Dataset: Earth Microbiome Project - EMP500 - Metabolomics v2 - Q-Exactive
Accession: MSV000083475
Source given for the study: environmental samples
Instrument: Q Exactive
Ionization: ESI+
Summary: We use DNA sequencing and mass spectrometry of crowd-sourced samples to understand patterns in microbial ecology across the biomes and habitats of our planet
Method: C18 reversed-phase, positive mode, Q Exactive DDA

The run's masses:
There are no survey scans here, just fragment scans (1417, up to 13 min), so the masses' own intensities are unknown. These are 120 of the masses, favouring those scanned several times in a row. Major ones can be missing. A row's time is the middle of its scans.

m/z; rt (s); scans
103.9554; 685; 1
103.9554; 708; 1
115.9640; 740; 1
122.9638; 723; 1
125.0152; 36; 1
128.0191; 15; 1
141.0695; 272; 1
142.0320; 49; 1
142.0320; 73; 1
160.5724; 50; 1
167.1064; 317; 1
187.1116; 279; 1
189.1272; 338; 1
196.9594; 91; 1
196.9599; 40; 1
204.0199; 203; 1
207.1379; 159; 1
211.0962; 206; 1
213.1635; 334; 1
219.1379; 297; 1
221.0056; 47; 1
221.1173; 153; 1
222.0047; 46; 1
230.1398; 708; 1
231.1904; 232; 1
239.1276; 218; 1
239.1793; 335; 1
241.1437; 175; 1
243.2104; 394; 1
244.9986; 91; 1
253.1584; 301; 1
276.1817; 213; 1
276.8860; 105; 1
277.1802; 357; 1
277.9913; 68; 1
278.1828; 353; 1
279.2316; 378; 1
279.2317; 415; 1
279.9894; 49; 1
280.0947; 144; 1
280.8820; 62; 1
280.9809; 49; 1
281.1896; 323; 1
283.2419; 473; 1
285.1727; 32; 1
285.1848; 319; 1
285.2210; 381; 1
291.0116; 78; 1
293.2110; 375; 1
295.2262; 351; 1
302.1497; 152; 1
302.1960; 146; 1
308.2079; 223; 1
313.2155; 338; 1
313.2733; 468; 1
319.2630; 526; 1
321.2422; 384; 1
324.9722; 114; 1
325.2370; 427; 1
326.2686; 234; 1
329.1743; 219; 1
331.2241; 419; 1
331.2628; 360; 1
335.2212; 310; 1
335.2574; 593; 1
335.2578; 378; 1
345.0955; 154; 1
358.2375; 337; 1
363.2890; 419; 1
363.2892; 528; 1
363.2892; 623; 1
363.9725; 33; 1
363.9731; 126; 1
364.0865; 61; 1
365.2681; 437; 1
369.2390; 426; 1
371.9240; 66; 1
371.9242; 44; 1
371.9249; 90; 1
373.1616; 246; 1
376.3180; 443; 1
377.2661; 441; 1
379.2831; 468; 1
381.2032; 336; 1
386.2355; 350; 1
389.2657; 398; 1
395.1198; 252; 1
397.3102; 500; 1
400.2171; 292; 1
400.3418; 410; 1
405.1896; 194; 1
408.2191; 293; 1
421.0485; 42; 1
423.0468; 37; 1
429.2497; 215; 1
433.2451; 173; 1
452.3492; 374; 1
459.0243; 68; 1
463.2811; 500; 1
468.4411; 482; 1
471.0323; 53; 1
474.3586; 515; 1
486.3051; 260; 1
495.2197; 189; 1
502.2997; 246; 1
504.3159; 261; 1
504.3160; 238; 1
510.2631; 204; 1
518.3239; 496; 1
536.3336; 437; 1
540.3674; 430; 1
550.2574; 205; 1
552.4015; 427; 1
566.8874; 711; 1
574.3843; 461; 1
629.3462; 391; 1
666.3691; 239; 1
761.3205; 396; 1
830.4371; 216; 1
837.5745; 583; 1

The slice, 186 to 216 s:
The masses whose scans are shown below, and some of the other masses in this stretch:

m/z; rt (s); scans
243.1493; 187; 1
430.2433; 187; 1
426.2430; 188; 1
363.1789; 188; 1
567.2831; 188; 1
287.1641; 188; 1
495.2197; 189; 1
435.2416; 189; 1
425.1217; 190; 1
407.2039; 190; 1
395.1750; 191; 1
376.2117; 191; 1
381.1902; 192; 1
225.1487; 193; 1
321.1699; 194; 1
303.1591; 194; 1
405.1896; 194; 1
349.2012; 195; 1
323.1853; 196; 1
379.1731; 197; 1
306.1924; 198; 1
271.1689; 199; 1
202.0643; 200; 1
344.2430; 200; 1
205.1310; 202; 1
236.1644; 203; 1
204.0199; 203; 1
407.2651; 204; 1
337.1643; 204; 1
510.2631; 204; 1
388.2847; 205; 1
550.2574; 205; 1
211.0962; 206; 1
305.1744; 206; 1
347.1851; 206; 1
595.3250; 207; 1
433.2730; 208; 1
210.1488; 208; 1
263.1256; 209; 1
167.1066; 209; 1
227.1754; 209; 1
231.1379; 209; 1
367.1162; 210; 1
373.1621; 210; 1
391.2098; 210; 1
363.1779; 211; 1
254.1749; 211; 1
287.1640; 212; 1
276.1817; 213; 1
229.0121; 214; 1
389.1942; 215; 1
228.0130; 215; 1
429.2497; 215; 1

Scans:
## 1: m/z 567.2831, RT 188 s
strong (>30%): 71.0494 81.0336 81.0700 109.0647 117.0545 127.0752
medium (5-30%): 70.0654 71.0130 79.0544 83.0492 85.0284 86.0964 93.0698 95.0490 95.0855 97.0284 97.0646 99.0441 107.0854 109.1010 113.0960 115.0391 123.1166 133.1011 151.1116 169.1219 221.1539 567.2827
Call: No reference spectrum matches. Formula: undetermined. Low-mass fragments fit 169.1219 C10H17O2+, 151.1116 C10H15O+, 133.1011 C10H13+, 127.0752 C7H11O2+, 123.1166 C9H15+, 117.0545 C5H9O3+, 115.0391 C5H7O3+, 113.0960 C7H13O+, 109.1010 C8H13+, 109.0647 C7H9O+, 107.0854 C8H11+, 99.0441 C5H7O2+, 97.0646 C6H9O+, 97.0284 C5H5O2+, 95.0855 C7H11+, 95.0490 C6H7O+, 93.0698 C7H9+, 86.0964 C5H12N+, 85.0284 C4H5O2+, 83.0492 C5H7O+, 81.0700 C6H9+, 81.0336 C5H5O+, 79.0544 C6H7+, 71.0494 C4H7O+, 71.0130 C3H3O2+, 70.0654 C4H8N+. Often a marker: 86.0964 (leucine or isoleucine immonium); isomers are possible.

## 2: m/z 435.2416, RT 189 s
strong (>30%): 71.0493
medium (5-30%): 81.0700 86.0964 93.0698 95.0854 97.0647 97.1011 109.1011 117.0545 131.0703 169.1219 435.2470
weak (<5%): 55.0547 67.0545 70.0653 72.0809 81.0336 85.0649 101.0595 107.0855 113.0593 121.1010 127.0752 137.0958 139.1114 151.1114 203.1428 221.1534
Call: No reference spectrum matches. Candidate ion formulas, none certain: C22H35N4O3S+, score 0.13. Low-mass fragments fit 169.1219 C10H17O2+, 131.0703 C6H11O3+, 117.0545 C5H9O3+, 109.1011 C8H13+, 97.1011 C7H13+, 97.0647 C6H9O+, 95.0854 C7H11+, 93.0698 C7H9+, 86.0964 C5H12N+, 81.0700 C6H9+, 71.0493 C4H7O+.

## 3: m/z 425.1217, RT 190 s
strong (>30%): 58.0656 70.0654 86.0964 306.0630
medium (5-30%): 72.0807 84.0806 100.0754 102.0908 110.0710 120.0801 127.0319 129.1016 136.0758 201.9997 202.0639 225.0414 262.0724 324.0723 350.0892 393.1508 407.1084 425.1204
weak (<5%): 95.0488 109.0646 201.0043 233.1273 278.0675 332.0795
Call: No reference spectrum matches. Formula: undetermined. Neutral losses: C2H5NO2 to 350.0892. Low-mass fragments fit 136.0758 C8H10NO+, 129.1016 C6H13N2O+, 120.0801 C8H10N+, 110.0710 C5H8N3+, 102.0908 C5H12NO+, 100.0754 C5H10NO+, 86.0964 C5H12N+, 84.0806 C5H10N+, 72.0807 C4H10N+, 70.0654 C4H8N+, 58.0656 C3H8N+. Often a marker: 86.0964 (leucine or isoleucine immonium), 70.0654 (proline immonium); isomers are possible.

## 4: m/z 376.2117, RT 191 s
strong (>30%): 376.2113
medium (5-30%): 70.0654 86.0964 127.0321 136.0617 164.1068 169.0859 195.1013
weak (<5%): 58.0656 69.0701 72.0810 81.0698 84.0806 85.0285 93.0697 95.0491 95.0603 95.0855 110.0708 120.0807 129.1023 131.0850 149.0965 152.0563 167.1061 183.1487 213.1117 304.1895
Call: Tentative composition C21H30NO5+. This spectrum alone may not be enough to confirm it. Estimated probability 0.61.
Possible structures for C21H29NO5 [M+H]+ (probability):
  CCC1C2C(CCCN3C(C4CCC(=O)O4)CCC23)OC12C=C(C)C(=O)O2 (15%)
  not listed (85%)
Peak assignments:
  58.0656 C3H8N+
  69.0701 C5H9+
  70.0654 C4H8N+
  72.0810 C4H10N+
  81.0698 C6H9+
  84.0806 C5H10N+
  85.0285 C4H5O2+
  86.0964 C5H12N+
  93.0697 C7H9+
  95.0491 C6H7O+
  95.0855 C7H11+
  120.0807 C8H10N+
  131.0850 C10H11+
  149.0965 C10H13O+
  164.1068 C10H14NO+
  167.1061 C10H15O2+
  169.0859 C9H13O3+
  195.1013 C11H15O3+
  213.1117 C11H17O4+
  304.1895 C18H26NO3+ loss of C3H4O2
  376.2113 precursor

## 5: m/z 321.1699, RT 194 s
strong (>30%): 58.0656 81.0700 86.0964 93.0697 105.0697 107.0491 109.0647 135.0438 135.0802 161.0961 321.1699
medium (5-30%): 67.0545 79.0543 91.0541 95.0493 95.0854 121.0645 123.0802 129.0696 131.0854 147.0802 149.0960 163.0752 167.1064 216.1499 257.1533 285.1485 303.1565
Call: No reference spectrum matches. Formula: undetermined. Neutral losses: 2 H2O to 285.1485, CH2O2 + H2O to 257.1533. Low-mass fragments fit 149.0960 C10H13O+, 135.0802 C9H11O+, 131.0854 C10H11+, 129.0696 C10H9+, 123.0802 C8H11O+, 121.0645 C8H9O+, 109.0647 C7H9O+, 107.0491 C7H7O+, 105.0697 C8H9+, 95.0854 C7H11+, 95.0493 C6H7O+, 93.0697 C7H9+, 91.0541 C7H7+, 86.0964 C5H12N+, 81.0700 C6H9+, 79.0543 C6H7+, 67.0545 C5H7+, 58.0656 C3H8N+. Often a marker: 91.0541 (benzyl or tropylium), 86.0964 (leucine or isoleucine immonium); isomers are possible.

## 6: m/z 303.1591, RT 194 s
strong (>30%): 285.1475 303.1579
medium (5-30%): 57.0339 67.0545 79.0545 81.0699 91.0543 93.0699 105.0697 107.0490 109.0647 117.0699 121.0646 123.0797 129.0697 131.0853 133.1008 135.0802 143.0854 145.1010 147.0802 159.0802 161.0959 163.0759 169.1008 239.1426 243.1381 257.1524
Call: Composition C18H23O4+; not identified further. Estimated probability 0.99.
Peak assignments:
  57.0339 C3H5O+
  67.0545 C5H7+
  79.0545 C6H7+
  81.0699 C6H9+
  91.0543 C7H7+
  93.0699 C7H9+
  105.0697 C8H9+
  107.0490 C7H7O+
  109.0647 C7H9O+
  117.0699 C9H9+
  121.0646 C8H9O+
  123.0797 C8H11O+
  129.0697 C10H9+
  131.0853 C10H11+
  133.1008 C10H13+
  135.0802 C9H11O+
  143.0854 C11H11+
  145.1010 C11H13+
  147.0802 C10H11O+
  159.0802 C11H11O+
  161.0959 C11H13O+
  163.0759 C10H11O2+
  169.1008 C13H13+
  239.1426 C17H19O+ loss of CH2O2 + H2O
  243.1381 C16H19O2+ loss of C2H4O2
  257.1524 C17H21O2+ loss of CH2O2
  285.1475 C18H21O3+ loss of H2O
  303.1579 precursor

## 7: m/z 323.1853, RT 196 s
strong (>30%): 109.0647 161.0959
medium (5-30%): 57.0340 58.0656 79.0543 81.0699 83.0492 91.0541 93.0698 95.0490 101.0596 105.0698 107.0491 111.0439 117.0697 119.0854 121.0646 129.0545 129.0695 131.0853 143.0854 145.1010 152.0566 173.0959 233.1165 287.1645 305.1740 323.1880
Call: Composition C18H27O5+; not identified further. This ion alone may not settle the call. Estimated probability 0.91.
Peak assignments:
  57.0340 C3H5O+
  79.0543 C6H7+
  81.0699 C6H9+
  83.0492 C5H7O+
  91.0541 C7H7+
  93.0698 C7H9+
  95.0490 C6H7O+
  101.0596 C5H9O2+
  105.0698 C8H9+
  107.0491 C7H7O+
  109.0647 C7H9O+
  111.0439 C6H7O2+
  117.0697 C9H9+
  119.0854 C9H11+
  121.0646 C8H9O+
  129.0545 C6H9O3+
  129.0695 C10H9+
  131.0853 C10H11+
  143.0854 C11H11+
  145.1010 C11H13+
  161.0959 C11H13O+
  173.0959 C12H13O+
  233.1165 C14H17O3+ loss of C4H10O2
  287.1645 C18H23O3+ loss of 2 H2O
  305.1740 C18H25O4+ loss of H2O
  323.1880 precursor

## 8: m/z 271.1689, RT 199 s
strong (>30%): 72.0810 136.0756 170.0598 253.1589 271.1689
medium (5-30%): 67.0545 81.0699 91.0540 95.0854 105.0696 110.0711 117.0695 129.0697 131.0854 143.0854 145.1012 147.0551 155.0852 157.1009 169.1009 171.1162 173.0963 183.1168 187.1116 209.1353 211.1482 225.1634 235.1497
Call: Tentative composition C18H23O2+. Estimated probability 0.78.
Possible structures for C18H22O2 [M+H]+ (probability):
  Dienedione, CC12CCC3=C4CCC(=O)C=C4CCC3C1CCC2=O (21%)
  Trenbolone, CC12C=CC3=C4CCC(=O)C=C4CCC3C1CCC2O (16%)
  CC1(O)CCC2C3CCC4=CC(=O)CCC4=C3C=CC21 (6%)
  not listed (57%)
Peak assignments:
  67.0545 C5H7+
  81.0699 C6H9+
  91.0540 C7H7+
  95.0854 C7H11+
  105.0696 C8H9+
  117.0695 C9H9+
  129.0697 C10H9+
  131.0854 C10H11+
  143.0854 C11H11+
  145.1012 C11H13+
  155.0852 C12H11+
  157.1009 C12H13+
  169.1009 C13H13+
  171.1162 C13H15+
  173.0963 C12H13O+ loss of C6H10O
  183.1168 C14H15+ loss of C4H8O2
  187.1116 C13H15O+ loss of C5H8O
  211.1482 C16H19+ loss of C2H4O2
  225.1634 C17H21+ loss of CH2O2
  253.1589 C18H21O+ loss of H2O
  271.1689 precursor

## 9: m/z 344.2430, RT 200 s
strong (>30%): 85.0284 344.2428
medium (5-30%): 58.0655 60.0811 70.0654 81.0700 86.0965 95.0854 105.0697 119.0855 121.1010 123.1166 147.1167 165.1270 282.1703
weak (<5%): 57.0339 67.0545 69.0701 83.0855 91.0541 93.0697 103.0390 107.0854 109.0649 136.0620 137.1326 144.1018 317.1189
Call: CAR 11:1;O, C18H33NO5, [M+H]+; acylcarnitine by its class-specific fragments.
Peak assignments:
  58.0655 C3H8N+
  60.0811 C3H10N+
  67.0545 C5H7+
  69.0701 C5H9+
  70.0654 C4H8N+
  81.0700 C6H9+
  85.0284 C4H5O2+
  86.0965 C5H12N+
  93.0697 C7H9+
  95.0854 C7H11+
  105.0697 C8H9+
  107.0854 C8H11+
  119.0855 C9H11+
  121.1010 C9H13+
  123.1166 C9H15+
  147.1167 C11H15+
  165.1270 C11H17O+
  282.1703 C15H24NO4+
  344.2428 precursor

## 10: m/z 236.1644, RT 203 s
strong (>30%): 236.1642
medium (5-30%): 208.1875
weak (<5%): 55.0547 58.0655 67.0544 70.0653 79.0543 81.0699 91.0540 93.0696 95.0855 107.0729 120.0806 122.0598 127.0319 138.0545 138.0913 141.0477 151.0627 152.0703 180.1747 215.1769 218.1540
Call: Composition C14H22NO2+; not identified further.

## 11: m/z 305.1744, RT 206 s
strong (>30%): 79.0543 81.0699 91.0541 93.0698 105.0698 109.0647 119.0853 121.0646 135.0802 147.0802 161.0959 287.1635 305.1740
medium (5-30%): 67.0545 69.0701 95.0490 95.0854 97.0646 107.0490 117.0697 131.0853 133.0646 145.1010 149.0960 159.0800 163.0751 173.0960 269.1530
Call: Level 3: related to the [M+H]+ ion of 4-Androsten-11beta-ol-3,17-dione, CC12CC(O)C3C(CC=C4CC(=O)CCC43C)C1CCC2=O, with +O -CH2 (+1.9793 Da). Ion C18H25O4+, neutral C18H24O4. Treat the relationship as a lead only.
Peak assignments:
  67.0545 C5H7+
  69.0701 C5H9+
  79.0543 C6H7+
  81.0699 C6H9+
  91.0541 C7H7+
  93.0698 C7H9+
  95.0490 C6H7O+
  95.0854 C7H11+
  97.0646 C6H9O+
  105.0698 C8H9+
  107.0490 C7H7O+
  109.0647 C7H9O+
  117.0697 C9H9+
  119.0853 C9H11+
  121.0646 C8H9O+
  131.0853 C10H11+
  133.0646 C9H9O+
  135.0802 C9H11O+
  145.1010 C11H13+
  147.0802 C10H11O+
  149.0960 C10H13O+
  159.0800 C11H11O+
  161.0959 C11H13O+
  163.0751 C10H11O2+
  173.0960 C12H13O+
  305.1740 precursor

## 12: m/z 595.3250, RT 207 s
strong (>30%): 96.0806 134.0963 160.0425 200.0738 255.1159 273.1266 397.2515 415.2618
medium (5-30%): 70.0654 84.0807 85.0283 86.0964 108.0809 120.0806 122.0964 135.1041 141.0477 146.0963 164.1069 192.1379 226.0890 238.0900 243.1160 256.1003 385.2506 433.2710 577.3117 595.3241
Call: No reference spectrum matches. Candidate ion formulas, none certain: C27H51N2O10S+, score 0.75. If C27H51N2O10S+: peaks explained: 415.2618 C21H39N2O4S+, 397.2515 C21H37N2O3S+, 385.2506 C20H37N2O3S+, 256.1003 C12H18NO3S+, 238.0900 C12H16NO2S+, 226.0890 C11H16NO2S+, 200.0738 C9H14NO2S+, 192.1379 C12H18NO+, 164.1069 C10H14NO+, 160.0425 C6H10NO2S+, 146.0963 C10H12N+, 141.0477 C6H9N2S+, 134.0963 C9H12N+, 122.0964 C8H12N+, 120.0806 C8H10N+, 108.0809 C7H10N+, 96.0806 C6H10N+, 86.0964 C5H12N+, 85.0283 C4H5O2+, 84.0807 C5H10N+, 70.0654 C4H8N+. Neutral losses: C6H10O5 to 433.2710, C6H12O6 to 415.2618.

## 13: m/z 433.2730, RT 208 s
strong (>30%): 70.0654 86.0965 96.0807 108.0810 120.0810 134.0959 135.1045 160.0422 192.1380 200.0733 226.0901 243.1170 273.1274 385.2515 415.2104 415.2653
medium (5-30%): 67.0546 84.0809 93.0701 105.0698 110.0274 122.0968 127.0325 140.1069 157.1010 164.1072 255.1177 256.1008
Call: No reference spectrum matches. Formula: undetermined. Low-mass fragments fit 164.1072 C10H14NO+, 157.1010 C12H13+, 140.1069 C8H14NO+, 134.0959 C9H12N+, 122.0968 C8H12N+, 120.0810 C8H10N+, 108.0810 C7H10N+, 105.0698 C8H9+, 96.0807 C6H10N+, 93.0701 C7H9+, 86.0965 C5H12N+, 84.0809 C5H10N+, 70.0654 C4H8N+, 67.0546 C5H7+. Often a marker: 120.0810 (phenylalanine immonium), 86.0965 (leucine or isoleucine immonium), 84.0809 (lysine or pipecolate immonium); isomers are possible.

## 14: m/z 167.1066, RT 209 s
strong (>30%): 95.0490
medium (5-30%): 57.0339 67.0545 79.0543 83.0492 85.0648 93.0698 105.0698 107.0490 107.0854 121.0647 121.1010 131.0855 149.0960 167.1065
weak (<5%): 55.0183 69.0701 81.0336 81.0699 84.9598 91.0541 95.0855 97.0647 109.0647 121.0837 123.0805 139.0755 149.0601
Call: Composition C10H15O2+; not identified further. Estimated probability 1.00.
Peak assignments:
  57.0339 C3H5O+
  67.0545 C5H7+
  79.0543 C6H7+ loss of C4H8O2
  83.0492 C5H7O+ loss of C5H8O
  85.0648 C5H9O+ loss of C5H6O
  91.0541 C7H7+ loss of C3H8O2
  93.0698 C7H9+ loss of C3H6O2
  95.0490 C6H7O+ loss of C4H8O
  105.0698 C8H9+ loss of C2H6O2
  107.0490 C7H7O+ loss of C3H8O
  107.0854 C8H11+ loss of C2H4O2
  121.0647 C8H9O+ loss of C2H6O
  121.1010 C9H13+ loss of CH2O2
  131.0855 C10H11+ loss of 2 H2O
  149.0960 C10H13O+ loss of H2O
  167.1065 precursor

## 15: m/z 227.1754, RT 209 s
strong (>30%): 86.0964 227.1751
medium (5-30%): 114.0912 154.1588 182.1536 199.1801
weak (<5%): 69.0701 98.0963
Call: Composition C12H23N2O2+; not identified further. Estimated probability 1.00. Class: Carboxylic acids and derivatives.
Peak assignments:
  86.0964 C5H12N+
  114.0912 C6H12NO+
  154.1588 C10H20N+ loss of C2H3NO2
  182.1536 C11H20NO+ loss of CH3NO
  199.1801 C11H23N2O+ loss of CO
  227.1751 precursor

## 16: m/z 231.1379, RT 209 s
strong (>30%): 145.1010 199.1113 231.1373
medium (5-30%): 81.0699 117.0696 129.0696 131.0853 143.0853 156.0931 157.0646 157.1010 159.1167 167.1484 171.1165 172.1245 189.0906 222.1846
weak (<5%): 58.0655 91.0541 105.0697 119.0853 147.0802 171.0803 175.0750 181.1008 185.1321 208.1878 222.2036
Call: Composition C15H19O2+; not identified further. Estimated probability 1.00.
Peak assignments:
  81.0699 C6H9+
  105.0697 C8H9+
  117.0696 C9H9+
  119.0853 C9H11+
  129.0696 C10H9+
  131.0853 C10H11+
  143.0853 C11H11+ loss of C4H8O2
  145.1010 C11H13+ loss of C4H6O2
  157.0646 C11H9O+ loss of C4H10O
  157.1010 C12H13+ loss of C3H6O2
  159.1167 C12H15+ loss of C3H4O2
  171.0803 C12H11O+ loss of C3H8O
  171.1165 C13H15+ loss of C2H4O2
  175.0750 C11H11O2+ loss of C4H8
  189.0906 C12H13O2+ loss of C3H6
  199.1113 C14H15O+ loss of CH4O
  231.1373 precursor

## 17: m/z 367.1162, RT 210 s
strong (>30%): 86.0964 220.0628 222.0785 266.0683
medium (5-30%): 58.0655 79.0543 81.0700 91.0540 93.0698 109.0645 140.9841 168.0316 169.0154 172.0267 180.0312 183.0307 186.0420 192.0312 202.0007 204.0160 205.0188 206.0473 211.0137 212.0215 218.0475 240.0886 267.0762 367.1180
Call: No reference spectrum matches. Candidate ion formulas, none certain: C15H20N4O5P+, score 0.11. Low-mass fragments fit 109.0645 C7H9O+, 93.0698 C7H9+, 91.0540 C7H7+, 86.0964 C5H12N+, 81.0700 C6H9+, 79.0543 C6H7+, 58.0655 C3H8N+. Often a marker: 86.0964 (leucine or isoleucine immonium); isomers are possible.

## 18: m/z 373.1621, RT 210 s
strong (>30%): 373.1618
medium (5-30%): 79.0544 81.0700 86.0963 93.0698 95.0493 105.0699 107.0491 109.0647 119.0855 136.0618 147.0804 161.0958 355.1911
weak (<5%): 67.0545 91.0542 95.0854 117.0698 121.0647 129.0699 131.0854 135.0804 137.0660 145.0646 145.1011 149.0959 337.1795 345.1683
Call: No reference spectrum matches. Candidate ion formulas, none certain: C17H21N6O4+, score 0.08. Low-mass fragments fit 149.0959 C10H13O+, 145.1011 C11H13+, 136.0618 C5H6N5+, 135.0804 C9H11O+, 131.0854 C10H11+, 129.0699 C10H9+, 121.0647 C8H9O+, 119.0855 C9H11+, 117.0698 C9H9+, 109.0647 C7H9O+, 107.0491 C7H7O+, 105.0699 C8H9+, 95.0854 C7H11+, 95.0493 C6H7O+, 93.0698 C7H9+, 91.0542 C7H7+, 86.0963 C5H12N+, 81.0700 C6H9+, 79.0544 C6H7+, 67.0545 C5H7+. Often a marker: 136.0618 (protonated adenine), 91.0542 (benzyl or tropylium), 86.0963 (leucine or isoleucine immonium); isomers are possible.

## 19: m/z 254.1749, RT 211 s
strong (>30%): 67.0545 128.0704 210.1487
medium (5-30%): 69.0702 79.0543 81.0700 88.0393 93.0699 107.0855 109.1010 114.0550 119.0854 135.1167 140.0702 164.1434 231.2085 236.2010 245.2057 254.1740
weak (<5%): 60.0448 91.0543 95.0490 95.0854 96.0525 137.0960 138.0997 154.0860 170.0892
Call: Composition C14H24NO3+; not identified further. Estimated probability 0.98.
Peak assignments:
  67.0545 C5H7+
  69.0702 C5H9+
  79.0543 C6H7+
  81.0700 C6H9+
  88.0393 C3H6NO2+
  91.0543 C7H7+
  93.0699 C7H9+
  95.0490 C6H7O+
  95.0854 C7H11+
  107.0855 C8H11+
  109.1010 C8H13+
  114.0550 C5H8NO2+
  119.0854 C9H11+
  128.0704 C6H10NO2+
  135.1167 C10H15+
  140.0702 C7H10NO2+
  164.1434 C11H18N+ loss of C3H6O3
  210.1487 C12H20NO2+ loss of C2H4O
  254.1740 precursor

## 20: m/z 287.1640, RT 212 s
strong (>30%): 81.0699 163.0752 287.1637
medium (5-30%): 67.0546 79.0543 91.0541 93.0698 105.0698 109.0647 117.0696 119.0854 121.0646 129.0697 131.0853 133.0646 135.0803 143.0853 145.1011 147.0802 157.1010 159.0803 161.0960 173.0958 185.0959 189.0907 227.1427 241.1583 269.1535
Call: Composition C18H23O3+; not identified further. Estimated probability 1.00.
Peak assignments:
  67.0546 C5H7+
  79.0543 C6H7+
  81.0699 C6H9+
  91.0541 C7H7+
  93.0698 C7H9+
  105.0698 C8H9+
  109.0647 C7H9O+
  117.0696 C9H9+
  119.0854 C9H11+
  121.0646 C8H9O+
  129.0697 C10H9+
  131.0853 C10H11+
  133.0646 C9H9O+
  135.0803 C9H11O+
  143.0853 C11H11+
  145.1011 C11H13+
  147.0802 C10H11O+
  157.1010 C12H13+
  159.0803 C11H11O+
  161.0960 C11H13O+
  163.0752 C10H11O2+
  173.0958 C12H13O+
  185.0959 C13H13O+
  189.0907 C12H13O2+ loss of C6H10O
  227.1427 C16H19O+ loss of C2H4O2
  241.1583 C17H21O+ loss of CH2O2
  269.1535 C18H21O2+ loss of H2O
  287.1637 precursor

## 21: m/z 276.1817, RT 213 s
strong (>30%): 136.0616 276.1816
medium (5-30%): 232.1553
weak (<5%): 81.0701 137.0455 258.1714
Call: Tentative composition C14H22N5O+. Estimated probability 0.63.
Possible structures for C14H21N5O [M+H]+ (probability):
  3-(6-aminopurin-9-yl)non-5-en-2-ol, CCCC=CCC(C(C)O)n1cnc2c(N)ncnc21 (17%)
  not listed (83%)
Peak assignments:
  136.0616 C5H6N5+
  232.1553 C12H18N5+ loss of C2H4O
  276.1816 precursor

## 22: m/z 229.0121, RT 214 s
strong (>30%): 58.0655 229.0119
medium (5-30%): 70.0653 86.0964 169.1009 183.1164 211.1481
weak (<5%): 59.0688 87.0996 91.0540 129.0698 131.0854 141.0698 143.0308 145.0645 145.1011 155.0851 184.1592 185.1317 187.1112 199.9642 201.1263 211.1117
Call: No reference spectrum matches. Formula: undetermined.

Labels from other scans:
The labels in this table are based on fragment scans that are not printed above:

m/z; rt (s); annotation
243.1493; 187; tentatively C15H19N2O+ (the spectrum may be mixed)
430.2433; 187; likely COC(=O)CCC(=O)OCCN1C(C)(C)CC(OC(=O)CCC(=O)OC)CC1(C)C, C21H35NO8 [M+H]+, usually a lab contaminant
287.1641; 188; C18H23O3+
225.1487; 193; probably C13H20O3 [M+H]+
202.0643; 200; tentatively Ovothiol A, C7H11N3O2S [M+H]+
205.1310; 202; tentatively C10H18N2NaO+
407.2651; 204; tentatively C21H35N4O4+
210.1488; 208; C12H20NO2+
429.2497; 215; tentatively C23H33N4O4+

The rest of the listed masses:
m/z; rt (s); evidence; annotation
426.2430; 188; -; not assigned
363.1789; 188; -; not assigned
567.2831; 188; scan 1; not assigned
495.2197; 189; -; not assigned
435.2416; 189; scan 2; not assigned
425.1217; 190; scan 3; not assigned
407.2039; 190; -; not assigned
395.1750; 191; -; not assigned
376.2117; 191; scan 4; tentatively C21H30NO5+
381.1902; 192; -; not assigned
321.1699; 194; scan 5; not assigned
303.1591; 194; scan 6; C18H23O4+
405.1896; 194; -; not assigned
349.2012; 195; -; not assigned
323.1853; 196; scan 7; probably C18H27O5+
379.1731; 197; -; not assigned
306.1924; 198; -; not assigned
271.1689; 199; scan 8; tentatively C18H23O2+
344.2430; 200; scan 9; CAR 11:1;O, C18H33NO5 [M+H]+
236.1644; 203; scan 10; probably C14H22NO2+
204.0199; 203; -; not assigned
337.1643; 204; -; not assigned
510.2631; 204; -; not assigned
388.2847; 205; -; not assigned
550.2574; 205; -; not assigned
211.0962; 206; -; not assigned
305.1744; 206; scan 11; probably C18H24O4 [M+H]+
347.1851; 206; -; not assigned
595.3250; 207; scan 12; not assigned
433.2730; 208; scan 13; not assigned
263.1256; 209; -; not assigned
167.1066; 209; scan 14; C10H15O2+
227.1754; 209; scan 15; C12H23N2O2+
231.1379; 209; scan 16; C15H19O2+
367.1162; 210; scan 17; not assigned
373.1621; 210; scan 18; not assigned
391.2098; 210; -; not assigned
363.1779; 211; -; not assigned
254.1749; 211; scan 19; C14H24NO3+
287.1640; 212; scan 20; C18H23O3+
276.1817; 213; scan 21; tentatively C14H22N5O+
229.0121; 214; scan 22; not assigned
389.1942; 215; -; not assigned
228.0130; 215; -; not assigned